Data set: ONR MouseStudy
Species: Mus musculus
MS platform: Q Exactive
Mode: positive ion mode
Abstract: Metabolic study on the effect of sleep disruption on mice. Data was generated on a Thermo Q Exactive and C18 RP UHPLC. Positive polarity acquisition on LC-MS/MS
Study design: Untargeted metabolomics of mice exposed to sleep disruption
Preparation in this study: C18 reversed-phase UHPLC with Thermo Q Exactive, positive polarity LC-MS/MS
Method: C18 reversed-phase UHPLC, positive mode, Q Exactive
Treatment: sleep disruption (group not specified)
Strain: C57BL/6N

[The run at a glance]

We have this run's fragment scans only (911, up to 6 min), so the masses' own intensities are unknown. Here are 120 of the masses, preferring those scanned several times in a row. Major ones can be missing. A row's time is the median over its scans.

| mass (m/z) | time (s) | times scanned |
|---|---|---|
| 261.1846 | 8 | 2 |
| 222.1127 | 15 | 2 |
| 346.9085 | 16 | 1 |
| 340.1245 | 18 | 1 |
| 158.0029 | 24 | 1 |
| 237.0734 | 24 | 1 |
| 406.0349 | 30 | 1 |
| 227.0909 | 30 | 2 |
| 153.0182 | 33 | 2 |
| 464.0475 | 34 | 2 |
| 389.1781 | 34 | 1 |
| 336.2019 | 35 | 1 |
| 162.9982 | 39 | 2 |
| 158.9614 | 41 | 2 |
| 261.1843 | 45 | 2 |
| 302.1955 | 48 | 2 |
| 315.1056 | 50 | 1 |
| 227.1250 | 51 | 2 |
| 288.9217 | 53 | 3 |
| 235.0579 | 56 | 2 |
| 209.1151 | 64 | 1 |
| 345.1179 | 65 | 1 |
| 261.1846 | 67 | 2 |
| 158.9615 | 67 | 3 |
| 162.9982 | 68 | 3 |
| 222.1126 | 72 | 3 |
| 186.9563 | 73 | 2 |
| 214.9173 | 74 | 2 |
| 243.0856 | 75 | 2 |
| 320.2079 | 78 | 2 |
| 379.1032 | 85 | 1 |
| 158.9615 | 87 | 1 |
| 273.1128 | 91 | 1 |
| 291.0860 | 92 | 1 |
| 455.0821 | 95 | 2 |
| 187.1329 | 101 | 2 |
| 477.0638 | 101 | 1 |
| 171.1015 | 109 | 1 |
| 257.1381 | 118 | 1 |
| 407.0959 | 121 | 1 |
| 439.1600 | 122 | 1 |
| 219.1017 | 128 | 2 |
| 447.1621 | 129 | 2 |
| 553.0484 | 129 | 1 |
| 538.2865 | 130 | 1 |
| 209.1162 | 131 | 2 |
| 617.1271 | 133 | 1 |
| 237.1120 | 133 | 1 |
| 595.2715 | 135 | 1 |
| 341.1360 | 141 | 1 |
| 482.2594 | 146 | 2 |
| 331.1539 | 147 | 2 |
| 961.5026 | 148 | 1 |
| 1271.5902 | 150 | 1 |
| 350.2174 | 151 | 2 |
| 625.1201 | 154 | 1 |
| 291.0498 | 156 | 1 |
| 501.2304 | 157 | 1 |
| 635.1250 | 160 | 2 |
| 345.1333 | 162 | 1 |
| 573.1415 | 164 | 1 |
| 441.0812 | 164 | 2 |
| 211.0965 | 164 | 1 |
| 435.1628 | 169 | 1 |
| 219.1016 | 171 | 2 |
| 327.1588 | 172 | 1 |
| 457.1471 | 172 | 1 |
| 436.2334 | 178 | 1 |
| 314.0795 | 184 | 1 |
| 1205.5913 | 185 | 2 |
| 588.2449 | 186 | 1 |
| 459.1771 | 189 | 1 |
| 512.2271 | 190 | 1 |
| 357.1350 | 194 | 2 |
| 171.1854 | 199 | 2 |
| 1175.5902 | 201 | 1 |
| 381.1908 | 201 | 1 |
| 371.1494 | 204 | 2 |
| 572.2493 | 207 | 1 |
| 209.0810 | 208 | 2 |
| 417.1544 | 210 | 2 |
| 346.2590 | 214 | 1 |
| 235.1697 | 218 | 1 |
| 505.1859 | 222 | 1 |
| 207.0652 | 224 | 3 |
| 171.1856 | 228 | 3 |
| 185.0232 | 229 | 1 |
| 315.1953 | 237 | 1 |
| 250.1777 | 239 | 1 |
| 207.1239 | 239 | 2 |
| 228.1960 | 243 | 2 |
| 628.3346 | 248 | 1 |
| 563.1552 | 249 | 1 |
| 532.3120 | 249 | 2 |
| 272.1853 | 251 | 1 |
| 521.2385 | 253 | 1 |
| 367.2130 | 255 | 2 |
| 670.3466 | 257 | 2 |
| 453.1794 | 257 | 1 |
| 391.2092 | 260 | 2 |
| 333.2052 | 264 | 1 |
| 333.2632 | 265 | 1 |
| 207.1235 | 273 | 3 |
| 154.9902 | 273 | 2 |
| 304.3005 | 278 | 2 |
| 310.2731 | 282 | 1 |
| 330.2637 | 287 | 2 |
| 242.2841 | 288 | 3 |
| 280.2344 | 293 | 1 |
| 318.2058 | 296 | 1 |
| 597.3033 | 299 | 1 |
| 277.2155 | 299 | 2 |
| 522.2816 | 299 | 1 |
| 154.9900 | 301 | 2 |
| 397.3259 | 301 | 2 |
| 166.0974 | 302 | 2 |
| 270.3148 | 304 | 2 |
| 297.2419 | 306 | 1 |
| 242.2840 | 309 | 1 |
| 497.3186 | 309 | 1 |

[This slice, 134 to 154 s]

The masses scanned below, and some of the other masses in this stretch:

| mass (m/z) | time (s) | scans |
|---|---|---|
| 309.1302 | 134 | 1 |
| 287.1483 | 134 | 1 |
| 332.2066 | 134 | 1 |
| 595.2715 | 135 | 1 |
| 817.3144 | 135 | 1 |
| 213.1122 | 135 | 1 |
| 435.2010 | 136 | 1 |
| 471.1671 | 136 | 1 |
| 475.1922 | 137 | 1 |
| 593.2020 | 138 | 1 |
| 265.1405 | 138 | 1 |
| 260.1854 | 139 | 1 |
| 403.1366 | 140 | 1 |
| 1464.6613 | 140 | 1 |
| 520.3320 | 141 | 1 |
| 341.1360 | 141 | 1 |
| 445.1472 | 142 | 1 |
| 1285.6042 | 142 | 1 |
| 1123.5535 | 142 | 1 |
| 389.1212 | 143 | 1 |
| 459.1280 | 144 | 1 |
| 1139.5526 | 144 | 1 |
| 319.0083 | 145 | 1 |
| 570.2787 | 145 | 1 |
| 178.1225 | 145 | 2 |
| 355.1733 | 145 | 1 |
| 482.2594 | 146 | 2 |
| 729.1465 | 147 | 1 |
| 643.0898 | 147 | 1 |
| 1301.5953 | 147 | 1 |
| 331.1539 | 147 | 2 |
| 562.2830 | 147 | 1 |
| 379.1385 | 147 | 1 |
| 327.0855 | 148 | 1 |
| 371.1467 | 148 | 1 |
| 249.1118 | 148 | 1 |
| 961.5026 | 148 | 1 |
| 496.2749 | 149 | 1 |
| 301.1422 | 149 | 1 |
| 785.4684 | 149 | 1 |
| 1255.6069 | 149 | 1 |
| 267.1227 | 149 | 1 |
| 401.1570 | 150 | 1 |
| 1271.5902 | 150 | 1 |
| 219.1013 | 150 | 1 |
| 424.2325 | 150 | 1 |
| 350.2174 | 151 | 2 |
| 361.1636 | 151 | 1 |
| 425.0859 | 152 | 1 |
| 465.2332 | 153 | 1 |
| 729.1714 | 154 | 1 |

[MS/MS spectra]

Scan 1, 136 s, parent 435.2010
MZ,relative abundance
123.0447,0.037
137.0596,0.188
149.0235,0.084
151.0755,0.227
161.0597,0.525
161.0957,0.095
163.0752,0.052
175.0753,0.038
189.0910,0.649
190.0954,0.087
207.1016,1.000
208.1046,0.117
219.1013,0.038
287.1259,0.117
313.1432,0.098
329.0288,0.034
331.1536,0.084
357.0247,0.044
Ion C23H31O8+, likely [M+H]+ of C23H30O8; structure open.
Chance of each structure for C23H30O8 [M+H]+: 26% COc1cc(C2Oc3c(OC)cc(CCCO)cc3C2CO)ccc1OC(CO)CO | 5% COc1cc(C2Oc3c(OC)cc(CCCO)cc3C2CO)ccc1OC(O)CCO | 69% none of these
Assigned peaks: 331.1536 C19H23O5+ | 313.1432 C19H21O4+ | 207.1016 C12H15O3+ | 189.0910 C12H13O2+ | 163.0752 C10H11O2+ | 161.0957 C11H13O+ | 161.0597 C10H9O2+ | 151.0755 C9H11O2+ | 149.0235 C8H5O3+ | 137.0596 C8H9O2+

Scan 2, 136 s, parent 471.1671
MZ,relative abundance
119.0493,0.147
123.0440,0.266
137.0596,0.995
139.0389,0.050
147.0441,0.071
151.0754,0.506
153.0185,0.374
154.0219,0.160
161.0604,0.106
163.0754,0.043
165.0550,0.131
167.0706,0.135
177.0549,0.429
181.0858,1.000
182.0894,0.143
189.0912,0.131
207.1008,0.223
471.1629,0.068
Best ion formula, uncertain: C25H27O9+.
Assigned peaks: 471.1629 C25H27O9+ (precursor) | 207.1008 C12H15O3+ | 189.0912 C12H13O2+ | 181.0858 C10H13O3+ | 177.0549 C10H9O3+ | 167.0706 C9H11O3+ | 165.0550 C9H9O3+ | 163.0754 C10H11O2+ | 161.0604 C10H9O2+ | 153.0185 C7H5O4+ | 151.0754 C9H11O2+ | 147.0441 C9H7O2+ | 139.0389 C7H7O3+ | 137.0596 C8H9O2+ | 123.0440 C7H7O2+ | 119.0493 C8H7O+

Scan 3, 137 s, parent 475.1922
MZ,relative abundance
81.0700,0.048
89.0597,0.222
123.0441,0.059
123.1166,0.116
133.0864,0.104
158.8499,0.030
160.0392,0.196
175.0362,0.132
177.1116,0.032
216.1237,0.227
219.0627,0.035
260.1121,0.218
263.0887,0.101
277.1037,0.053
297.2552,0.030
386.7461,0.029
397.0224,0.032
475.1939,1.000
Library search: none. No formula scored well. Fragments with one fitting formula: 133.0864 C6H13O3+, 123.1166 C9H15+, 89.0597 C4H9O2+, 81.0700 C6H9+.

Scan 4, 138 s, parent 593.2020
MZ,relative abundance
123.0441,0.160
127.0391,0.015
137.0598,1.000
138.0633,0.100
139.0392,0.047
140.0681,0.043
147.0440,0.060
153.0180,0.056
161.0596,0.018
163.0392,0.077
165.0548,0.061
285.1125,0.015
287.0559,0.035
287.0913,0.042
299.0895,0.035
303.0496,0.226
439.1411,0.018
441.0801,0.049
Ion C32H33O11+, likely [M+H]+ of C32H32O11; structure open.
Assigned peaks: 441.0801 C22H17O10+ | 303.0496 C15H11O7+ | 287.0913 C16H15O5+ | 165.0548 C9H9O3+ | 163.0392 C9H7O3+ | 153.0180 C7H5O4+ | 147.0440 C9H7O2+ | 139.0392 C7H7O3+ | 137.0598 C8H9O2+ | 123.0441 C7H7O2+

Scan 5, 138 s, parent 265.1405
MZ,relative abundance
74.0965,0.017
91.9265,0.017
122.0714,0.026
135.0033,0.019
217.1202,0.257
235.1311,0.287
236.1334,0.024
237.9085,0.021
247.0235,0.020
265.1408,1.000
Best ion formula, uncertain: C13H22NaO4+. This scan alone may not settle the call.
Assigned peaks: 265.1408 C13H22NaO4+ (precursor) | 235.1311 C12H20NaO3+ (loss of CH2O) | 217.1202 C12H18NaO2+ (loss of CH4O2)

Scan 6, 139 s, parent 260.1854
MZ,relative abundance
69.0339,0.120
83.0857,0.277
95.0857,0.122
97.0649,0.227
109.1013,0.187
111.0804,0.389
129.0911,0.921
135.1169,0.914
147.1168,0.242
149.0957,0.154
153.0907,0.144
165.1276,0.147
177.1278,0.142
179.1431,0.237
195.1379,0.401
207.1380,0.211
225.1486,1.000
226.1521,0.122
Ion C13H26NO4+, likely [M+NH4]+ of C13H22O4; structure open.
Assigned peaks: 225.1486 C13H21O3+ (loss of H2O + NH3) | 207.1380 C13H19O2+ (loss of 2 H2O + NH3) | 195.1379 C12H19O2+ | 179.1431 C12H19O+ | 177.1278 C12H17O+ | 165.1276 C11H17O+ | 149.0957 C10H13O+ | 147.1168 C11H15+ | 135.1169 C10H15+ | 129.0911 C7H13O2+ | 111.0804 C7H11O+ | 109.1013 C8H13+ | 97.0649 C6H9O+ | 95.0857 C7H11+ | 83.0857 C6H11+ | 69.0339 C4H5O+

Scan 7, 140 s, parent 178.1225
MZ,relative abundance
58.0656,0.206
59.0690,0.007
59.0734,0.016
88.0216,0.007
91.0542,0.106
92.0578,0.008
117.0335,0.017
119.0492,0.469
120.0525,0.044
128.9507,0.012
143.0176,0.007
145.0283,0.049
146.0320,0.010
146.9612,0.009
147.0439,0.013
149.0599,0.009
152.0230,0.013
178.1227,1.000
The ion is C11H16NO+.
Chance of each structure for C11H16NO [M]+: 34% (3-formylphenyl)methyl-trimethylazanium, C[N+](C)(C)Cc1cccc(C=O)c1 | 27% (2-formylphenyl)methyl-trimethylazanium, C[N+](C)(C)Cc1ccccc1C=O | 16% trimethyl(phenacyl)azanium, C[N+](C)(C)CC(=O)c1ccccc1 | 4% (4-formylphenyl)methyl-trimethylazanium, C[N+](C)(C)Cc1ccc(C=O)cc1 | 19% none of these
Assigned peaks: 178.1227 C11H16NO+ (precursor) | 119.0492 C8H7O+ (loss of C3H9N) | 91.0542 C7H7+ (loss of C4H9NO) | 58.0656 C3H8N+

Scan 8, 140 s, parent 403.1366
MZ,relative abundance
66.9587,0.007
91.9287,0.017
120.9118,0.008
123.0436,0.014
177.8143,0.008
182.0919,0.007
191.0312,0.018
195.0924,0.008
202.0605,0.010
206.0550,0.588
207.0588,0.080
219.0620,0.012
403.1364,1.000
Tentatively COc1cc(C(O)C(CO)Oc2c(OC)cc(CO)cc2OC)ccc1O (C19H24O8, [M+Na]+). Likely class: Dibenzylbutane lignans.
Chance of each structure for C19H24O8 [M+Na]+: 57% COc1cc(C(O)C(CO)Oc2c(OC)cc(CO)cc2OC)ccc1O | 43% none of these
Assigned peaks: 403.1364 C19H24NaO8+ (precursor) | 206.0550 C9H11NaO4+•

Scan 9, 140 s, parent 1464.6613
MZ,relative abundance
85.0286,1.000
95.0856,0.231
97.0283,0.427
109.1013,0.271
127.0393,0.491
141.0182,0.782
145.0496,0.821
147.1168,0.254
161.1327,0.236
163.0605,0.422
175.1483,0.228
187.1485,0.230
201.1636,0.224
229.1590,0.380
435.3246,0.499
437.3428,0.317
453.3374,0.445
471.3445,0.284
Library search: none. No formula scored well. Fragments with one fitting formula: 161.1327 C12H17+, 147.1168 C11H15+, 127.0393 C6H7O3+, 109.1013 C8H13+, 95.0856 C7H11+, 85.0286 C4H5O2+.

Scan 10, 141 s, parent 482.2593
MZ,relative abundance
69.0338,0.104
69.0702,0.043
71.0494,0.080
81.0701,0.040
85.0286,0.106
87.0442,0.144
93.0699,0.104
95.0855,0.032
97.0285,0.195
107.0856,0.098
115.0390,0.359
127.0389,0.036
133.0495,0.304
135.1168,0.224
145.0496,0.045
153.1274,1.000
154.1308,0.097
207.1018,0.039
Ion C21H40NO11+, likely [M+NH4]+ of C21H36O11; structure open.
Chance of each structure for C21H36O11 [M+NH4]+: 13% C=CC1(C)CCC(C(C)(C)OC2OC(COC3OCC(O)(CO)C3O)C(O)C(O)C2O)O1 | 4% CC1(C)C2CCC(O)(COC3OC(COC4OCC(O)(CO)C4O)C(O)C(O)C3O)C1C2 | 4% CC1(C)OC2(C)CCC1CC2OC1OC(COC2OCC(O)(CO)C2O)C(O)C(O)C1O | 4% Linalool oxide D 3-[apiosyl-(1->6)-glucoside], C=CC1(C)CCC(OC2OC(COC3OCC(O)(CO)C3O)C(O)C(O)C2O)C(C)(C)O1 | 75% none of these
Assigned peaks: 153.1274 C10H17O+ | 145.0496 C6H9O4+ | 135.1168 C10H15+ | 133.0495 C5H9O4+ | 115.0390 C5H7O3+ | 107.0856 C8H11+ | 97.0285 C5H5O2+ | 93.0699 C7H9+ | 87.0442 C4H7O2+ | 85.0286 C4H5O2+ | 81.0701 C6H9+ | 71.0494 C4H7O+ | 69.0702 C5H9+ | 69.0338 C4H5O+

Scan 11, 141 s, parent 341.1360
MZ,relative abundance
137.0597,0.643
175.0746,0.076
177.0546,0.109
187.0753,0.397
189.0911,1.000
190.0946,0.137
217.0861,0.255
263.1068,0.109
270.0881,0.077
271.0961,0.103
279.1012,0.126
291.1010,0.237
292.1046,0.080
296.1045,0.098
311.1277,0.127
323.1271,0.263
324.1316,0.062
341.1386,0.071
Likely pinoresinol, COc1cc(C2OCC3C(c4ccc(O)c(OC)c4)OCC23)ccc1O (C20H22O6, [M+H-H2O]+).
Chance of each structure for C20H22O6 [M+H-H2O]+: 70% pinoresinol, COc1cc(C2OCC3C(c4ccc(O)c(OC)c4)OCC23)ccc1O | 8% COc1cc(C2c3cc(O)c(OC)cc3CC3C(O)OCC23)ccc1O | 7% COc1cc(C2c3cc(O)c(OC)cc3C(O)C3COCC23)ccc1O | 15% none of these
Assigned peaks: 341.1386 C20H21O5+ (precursor) | 323.1271 C20H19O4+ (loss of H2O) | 311.1277 C19H19O4+ (loss of CH2O) | 291.1010 C19H15O3+ | 279.1012 C18H15O3+ (loss of C2H6O2) | 271.0961 C16H15O4+ (loss of C4H6O) | 263.1068 C18H15O2+ (loss of C2H6O3) | 217.0861 C13H13O3+ | 189.0911 C12H13O2+ | 187.0753 C12H11O2+ | 177.0546 C10H9O3+ | 175.0746 C11H11O2+ | 137.0597 C8H9O2+

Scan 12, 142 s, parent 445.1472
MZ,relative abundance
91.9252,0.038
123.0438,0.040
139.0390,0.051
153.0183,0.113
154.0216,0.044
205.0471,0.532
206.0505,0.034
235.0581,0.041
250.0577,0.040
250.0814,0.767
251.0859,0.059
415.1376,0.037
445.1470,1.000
Ion C21H26NaO9+, likely [M+Na]+ of C21H26O9; structure open.
Chance of each structure for C21H26O9 [M+Na]+: 11% COc1cc(C(=O)C(CO)Oc2c(OC)cc(CC(O)CO)cc2OC)ccc1O (in silico) | 5% COc1cc(C(=O)C(CO)Oc2c(OC)cc(C(O)CCO)cc2OC)ccc1O (in silico) | 84% none of these
Assigned peaks: 445.1470 C21H26NaO9+ (precursor) | 415.1376 C20H24NaO8+ (loss of CH2O) | 250.0814 C11H15NaO5+• | 235.0581 C10H12NaO5+ | 205.0471 C9H10NaO4+ | 153.0183 C7H5O4+ | 139.0390 C7H7O3+ | 123.0438 C7H7O2+

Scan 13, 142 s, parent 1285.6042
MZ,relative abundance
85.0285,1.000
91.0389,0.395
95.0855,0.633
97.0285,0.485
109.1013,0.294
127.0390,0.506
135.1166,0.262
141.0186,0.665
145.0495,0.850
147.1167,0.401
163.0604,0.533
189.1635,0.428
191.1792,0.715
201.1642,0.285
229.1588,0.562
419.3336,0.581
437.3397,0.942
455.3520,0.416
Best ion formula, uncertain: C59H97O30+.
Assigned peaks: 455.3520 C30H47O3+ | 437.3397 C30H45O2+ | 229.1588 C16H21O+ | 201.1642 C15H21+ | 191.1792 C14H23+ | 189.1635 C14H21+ | 163.0604 C6H11O5+ | 147.1167 C11H15+ | 145.0495 C6H9O4+ | 141.0186 C6H5O4+ | 135.1166 C10H15+ | 127.0390 C6H7O3+ | 109.1013 C8H13+ | 97.0285 C5H5O2+ | 95.0855 C7H11+ | 91.0389 C3H7O3+ | 85.0285 C4H5O2+

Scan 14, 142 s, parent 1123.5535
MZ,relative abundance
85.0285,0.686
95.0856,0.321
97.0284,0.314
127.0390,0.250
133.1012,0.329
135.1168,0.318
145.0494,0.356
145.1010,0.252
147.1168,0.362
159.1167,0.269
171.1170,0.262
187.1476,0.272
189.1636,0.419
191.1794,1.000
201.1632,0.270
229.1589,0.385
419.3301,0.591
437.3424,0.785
Best ion formula, uncertain: C53H87O25+.
Chance of each structure for C53H86O25 [M+H]+: 7% CC1(C)CC(O)C2(CO)C(O)CC3(C)C(=CCC4C5(C)CCC(OC6OC(C(=O)O)C(O)C(OC7OCC(O)C(O)C7OC7OC(CO)C(O)C(O)C7O)C6OC6OC(CO)C(O)C(O)C6O)C(C)(CO)C5CCC43C)C2C1 | 5% CC1OC(OC2C(OC3C(O)C(C(=O)O)OC(OC4CCC5(C)C(CCC6(C)C5CC=C5C7CC(C)(C)C(O)C(O)C7(CO)C(O)C(O)C56C)C4(C)C)C3OC3OC(CO)C(O)C(O)C3O)OCC(O)C2O)C(O)C(O)C1O | 4% CC1(C)CCC2(C(=O)OC3OC(CO)C(O)C(O)C3O)CCC3(C)C(=CCC4C5(C)CC(O)C(OC6OC(COC7OC(CO)C(O)C(O)C7O)C(O)C(O)C6OC6OCC(O)C(O)C6O)C(C)(CO)C5C(O)CC43C)C2C1 | 3% CC1OC(OC2C(OC3C(O)C(C(=O)O)OC(OC4CCC5(C)C(CCC6(C)C7CC(O)C8(CO)C(CC(C)(C)C(O)C8O)C7=CCC65)C4(C)C)C3OC3OC(CO)C(O)C(O)C3O)OC(CO)C(O)C2O)C(O)C(O)C1O | 81% none of these
Assigned peaks: 437.3424 C30H45O2+ | 419.3301 C30H43O+ | 229.1589 C16H21O+ | 201.1632 C15H21+ | 191.1794 C14H23+ | 189.1636 C14H21+ | 187.1476 C14H19+ | 171.1170 C13H15+ | 159.1167 C12H15+ | 147.1168 C11H15+ | 145.1010 C11H13+ | 145.0494 C6H9O4+ | 135.1168 C10H15+ | 133.1012 C10H13+ | 127.0390 C6H7O3+ | 97.0284 C5H5O2+ | 95.0856 C7H11+ | 85.0285 C4H5O2+

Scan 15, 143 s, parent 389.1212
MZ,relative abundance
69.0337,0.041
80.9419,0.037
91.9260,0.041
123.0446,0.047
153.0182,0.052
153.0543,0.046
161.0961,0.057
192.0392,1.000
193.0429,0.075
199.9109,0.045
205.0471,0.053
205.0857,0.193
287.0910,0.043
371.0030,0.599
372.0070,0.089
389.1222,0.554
Best ion formula, uncertain: C20H21O8+. This scan alone may not settle the call. Some main peaks are unassigned, so the spectrum may be mixed.

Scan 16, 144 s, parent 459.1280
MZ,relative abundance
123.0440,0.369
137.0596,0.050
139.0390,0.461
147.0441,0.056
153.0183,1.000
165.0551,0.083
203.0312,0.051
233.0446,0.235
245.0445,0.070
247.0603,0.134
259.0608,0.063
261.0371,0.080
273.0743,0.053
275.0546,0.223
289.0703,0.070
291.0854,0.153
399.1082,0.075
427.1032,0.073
Best ion formula, uncertain: C23H23O10+. This scan alone may not settle the call.
Assigned peaks: 427.1032 C22H19O9+ (loss of CH4O) | 399.1082 C21H19O8+ (loss of C2H4O2) | 291.0854 C15H15O6+ | 289.0703 C15H13O6+ | 275.0546 C14H11O6+ | 273.0743 C15H13O5+ | 259.0608 C14H11O5+ | 247.0603 C13H11O5+ | 245.0445 C13H9O5+ | 233.0446 C12H9O5+ | 165.0551 C9H9O3+ | 153.0183 C7H5O4+ | 147.0441 C9H7O2+ | 139.0390 C7H7O3+ | 137.0596 C8H9O2+ | 123.0440 C7H7O2+

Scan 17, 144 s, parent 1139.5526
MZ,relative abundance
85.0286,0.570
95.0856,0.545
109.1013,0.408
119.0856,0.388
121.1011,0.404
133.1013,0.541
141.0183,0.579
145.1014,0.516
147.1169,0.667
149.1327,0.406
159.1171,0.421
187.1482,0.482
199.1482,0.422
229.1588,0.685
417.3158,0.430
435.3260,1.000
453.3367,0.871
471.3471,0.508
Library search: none. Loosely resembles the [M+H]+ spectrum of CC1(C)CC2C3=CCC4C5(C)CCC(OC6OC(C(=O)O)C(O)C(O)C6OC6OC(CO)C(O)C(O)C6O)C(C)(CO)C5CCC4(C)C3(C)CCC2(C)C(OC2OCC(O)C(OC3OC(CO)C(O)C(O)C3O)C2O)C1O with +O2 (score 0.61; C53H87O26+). No formula scored well. Fragments with one fitting formula: 159.1171 C12H15+, 149.1327 C11H17+, 147.1169 C11H15+, 145.1014 C11H13+, 133.1013 C10H13+, 121.1011 C9H13+, 119.0856 C9H11+, 109.1013 C8H13+, 95.0856 C7H11+, 85.0286 C4H5O2+.

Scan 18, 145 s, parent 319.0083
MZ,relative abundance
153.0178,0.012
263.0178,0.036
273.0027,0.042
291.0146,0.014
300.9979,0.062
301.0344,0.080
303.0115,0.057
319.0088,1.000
Best ion formula, uncertain: C14H7O9+.
Chance of each structure for C14H6O9 [M+H]+: 27% O=c1oc2c(O)c(O)c(O)c3c(=O)oc4cc(O)c(O)c1c4c23 | 13% O=c1c(O)c(O)c2c(O)oc3cc(O)c(=O)c4c(O)oc1c2c34 | 8% O=c1oc2c(O)c(O)c(O)c3c(=O)oc4c(O)c(O)cc1c4c23 | 52% none of these
Assigned peaks: 319.0088 C14H7O9+ (precursor) | 291.0146 C13H7O8+ (loss of CO) | 263.0178 C12H7O7+ (loss of C2O2)

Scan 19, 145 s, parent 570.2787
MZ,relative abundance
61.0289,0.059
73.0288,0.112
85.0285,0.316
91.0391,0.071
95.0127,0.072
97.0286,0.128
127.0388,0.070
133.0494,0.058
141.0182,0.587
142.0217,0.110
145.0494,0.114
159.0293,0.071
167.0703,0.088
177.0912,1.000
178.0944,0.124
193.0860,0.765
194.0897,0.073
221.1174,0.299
Best ion formula, uncertain: C30H40N3O8+. This scan alone may not settle the call.
Assigned peaks: 221.1174 C13H17O3+ | 193.0860 C11H13O3+ | 177.0912 C11H13O2+ | 167.0703 C9H11O3+ | 159.0293 C6H7O5+ | 145.0494 C6H9O4+ | 141.0182 C6H5O4+ | 133.0494 C5H9O4+ | 127.0388 C6H7O3+ | 97.0286 C5H5O2+ | 95.0127 C5H3O2+ | 91.0391 C3H7O3+ | 85.0285 C4H5O2+ | 73.0288 C3H5O2+ | 61.0289 C2H5O2+

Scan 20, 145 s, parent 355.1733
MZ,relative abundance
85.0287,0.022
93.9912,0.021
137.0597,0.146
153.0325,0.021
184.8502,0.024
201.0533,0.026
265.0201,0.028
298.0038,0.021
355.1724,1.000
Best ion formula, uncertain: C16H28NaO7+. This ion alone may not settle the call.
Assigned peaks: 355.1724 C16H28NaO7+ (precursor) | 137.0597 C8H9O2+ | 85.0287 C4H5O2+

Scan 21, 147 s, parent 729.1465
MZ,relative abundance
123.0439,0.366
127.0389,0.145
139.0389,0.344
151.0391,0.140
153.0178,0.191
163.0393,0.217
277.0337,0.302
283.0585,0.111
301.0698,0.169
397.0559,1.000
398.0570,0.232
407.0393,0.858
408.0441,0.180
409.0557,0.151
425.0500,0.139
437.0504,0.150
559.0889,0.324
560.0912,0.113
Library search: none. Ranked ion formulas (unconfirmed): C37H29O16+ 0.35.

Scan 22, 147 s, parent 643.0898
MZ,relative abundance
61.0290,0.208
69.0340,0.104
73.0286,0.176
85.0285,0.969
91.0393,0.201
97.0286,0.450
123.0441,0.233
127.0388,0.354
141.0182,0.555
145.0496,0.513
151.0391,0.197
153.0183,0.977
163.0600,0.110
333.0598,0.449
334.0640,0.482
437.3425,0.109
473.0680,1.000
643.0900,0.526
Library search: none. Ranked ion formulas (unconfirmed): C27H24NaO17+ 0.34. Fragments with one fitting formula: 97.0286 C5H5O2+, 91.0393 C3H7O3+, 85.0285 C4H5O2+, 73.0286 C3H5O2+, 69.0340 C4H5O+, 61.0290 C2H5O2+.

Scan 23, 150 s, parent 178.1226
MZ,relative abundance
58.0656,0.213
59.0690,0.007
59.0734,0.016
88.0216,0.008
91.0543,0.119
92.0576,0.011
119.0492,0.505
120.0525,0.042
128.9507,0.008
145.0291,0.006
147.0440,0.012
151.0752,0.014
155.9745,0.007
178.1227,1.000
The ion is C11H16NO+.
Chance of each structure for C11H16NO [M]+: 34% (3-formylphenyl)methyl-trimethylazanium, C[N+](C)(C)Cc1cccc(C=O)c1 | 27% (2-formylphenyl)methyl-trimethylazanium, C[N+](C)(C)Cc1ccccc1C=O | 16% trimethyl(phenacyl)azanium, C[N+](C)(C)CC(=O)c1ccccc1 | 4% (4-formylphenyl)methyl-trimethylazanium, C[N+](C)(C)Cc1ccc(C=O)cc1 | 19% none of these
Assigned peaks: 178.1227 C11H16NO+ (precursor) | 119.0492 C8H7O+ (loss of C3H9N) | 91.0543 C7H7+ (loss of C4H9NO) | 58.0656 C3H8N+

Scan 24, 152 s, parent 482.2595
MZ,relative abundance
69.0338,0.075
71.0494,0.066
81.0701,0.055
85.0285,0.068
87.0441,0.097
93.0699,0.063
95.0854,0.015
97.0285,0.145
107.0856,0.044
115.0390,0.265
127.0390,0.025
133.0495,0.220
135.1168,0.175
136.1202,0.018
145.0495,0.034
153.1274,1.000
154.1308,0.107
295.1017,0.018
Level 3: related to the [M+NH4]+ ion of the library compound, CC(O)C=CC1C(C)CC(OC2OC(COC3OCC(O)(CO)C3O)C(O)C(O)C2O)CC1(C)C, with -C3H6 (-42.0470 Da). That gives C21H36O11 ([M+NH4]+). The scaffold is a hypothesis.
Assigned peaks: 295.1017 C11H19O9+ | 153.1274 C10H17O+ | 145.0495 C6H9O4+ | 135.1168 C10H15+ | 133.0495 C5H9O4+ | 127.0390 C6H7O3+ | 115.0390 C5H7O3+ | 107.0856 C8H11+ | 97.0285 C5H5O2+ | 95.0854 C7H11+ | 93.0699 C7H9+ | 87.0441 C4H7O2+ | 85.0285 C4H5O2+ | 81.0701 C6H9+ | 69.0338 C4H5O+

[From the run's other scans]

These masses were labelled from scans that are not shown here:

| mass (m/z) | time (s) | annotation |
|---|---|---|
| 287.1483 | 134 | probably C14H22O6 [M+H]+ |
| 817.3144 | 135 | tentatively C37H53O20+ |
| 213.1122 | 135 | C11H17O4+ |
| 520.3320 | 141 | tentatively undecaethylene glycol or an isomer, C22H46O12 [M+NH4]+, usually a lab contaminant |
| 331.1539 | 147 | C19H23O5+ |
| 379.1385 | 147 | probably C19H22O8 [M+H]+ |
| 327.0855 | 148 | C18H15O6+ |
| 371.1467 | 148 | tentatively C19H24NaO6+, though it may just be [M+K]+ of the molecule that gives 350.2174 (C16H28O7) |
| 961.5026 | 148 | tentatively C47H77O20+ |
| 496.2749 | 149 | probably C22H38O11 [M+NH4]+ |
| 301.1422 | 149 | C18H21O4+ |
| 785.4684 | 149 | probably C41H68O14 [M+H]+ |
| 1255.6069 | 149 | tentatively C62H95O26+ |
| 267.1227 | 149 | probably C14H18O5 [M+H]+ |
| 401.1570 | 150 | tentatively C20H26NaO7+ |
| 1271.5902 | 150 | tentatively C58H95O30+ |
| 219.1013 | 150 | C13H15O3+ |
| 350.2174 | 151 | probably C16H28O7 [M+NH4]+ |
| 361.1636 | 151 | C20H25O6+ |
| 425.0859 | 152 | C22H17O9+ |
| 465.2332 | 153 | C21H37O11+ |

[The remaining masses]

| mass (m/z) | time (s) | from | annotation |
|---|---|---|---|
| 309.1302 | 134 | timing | probably [M+Na]+ of the molecule that gives 287.1483 (C14H22O6) |
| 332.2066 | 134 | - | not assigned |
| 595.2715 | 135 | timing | probably [2M+Na]+ of the molecule that gives 287.1483 (C14H22O6) |
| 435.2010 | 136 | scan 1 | probably C23H30O8 [M+H]+ |
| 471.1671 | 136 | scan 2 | tentatively C25H27O9+ |
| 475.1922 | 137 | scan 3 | not assigned |
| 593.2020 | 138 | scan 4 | probably C32H32O11 [M+H]+ |
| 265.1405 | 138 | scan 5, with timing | probably [M+Na]+ of the molecule that gives 260.1854 (C13H22O4) |
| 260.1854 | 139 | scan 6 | probably C13H22O4 [M+NH4]+ |
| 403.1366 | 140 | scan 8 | tentatively COc1cc(C(O)C(CO)Oc2c(OC)cc(CO)cc2OC)ccc1O, C19H24O8 [M+Na]+ |
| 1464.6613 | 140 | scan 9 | not assigned |
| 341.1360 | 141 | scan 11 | likely pinoresinol, C20H22O6 [M+H-H2O]+ |
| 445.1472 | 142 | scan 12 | probably C21H26O9 [M+Na]+ |
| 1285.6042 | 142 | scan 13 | tentatively C59H97O30+ |
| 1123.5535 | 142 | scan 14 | tentatively C53H87O25+ |
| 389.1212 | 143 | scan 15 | tentatively C20H21O8+ (the spectrum may be mixed) |
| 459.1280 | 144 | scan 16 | tentatively C23H23O10+ |
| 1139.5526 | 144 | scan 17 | not assigned |
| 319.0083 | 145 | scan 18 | tentatively C14H7O9+ |
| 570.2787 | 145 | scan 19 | tentatively C30H40N3O8+ |
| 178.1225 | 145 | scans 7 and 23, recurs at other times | C11H16NO+ (perhaps background, or a peak's tail) |
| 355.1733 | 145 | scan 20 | tentatively C16H28NaO7+ |
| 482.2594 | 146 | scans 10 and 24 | probably C21H36O11 [M+NH4]+ |
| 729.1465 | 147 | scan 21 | not assigned |
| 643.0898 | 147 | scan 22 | not assigned |
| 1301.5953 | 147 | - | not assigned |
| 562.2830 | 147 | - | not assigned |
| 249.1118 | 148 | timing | probably [M+H-H2O]+ of the molecule that gives 267.1227 (C14H18O5) |
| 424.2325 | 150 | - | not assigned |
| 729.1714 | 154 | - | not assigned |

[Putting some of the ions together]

- At 134 s, 3 masses probably come from one molecule, C14H22O6: 287.1483 [M+H]+, 309.1302 [M+Na]+ and 595.2715 [2M+Na]+.
- At 139 s, 2 masses probably come from one molecule, C13H22O4: 260.1854 [M+NH4]+ and 265.1405 [M+Na]+.
- At 149 s, 2 masses probably come from one molecule, C14H18O5: 267.1227 [M+H]+ and 249.1118 [M+H-H2O]+.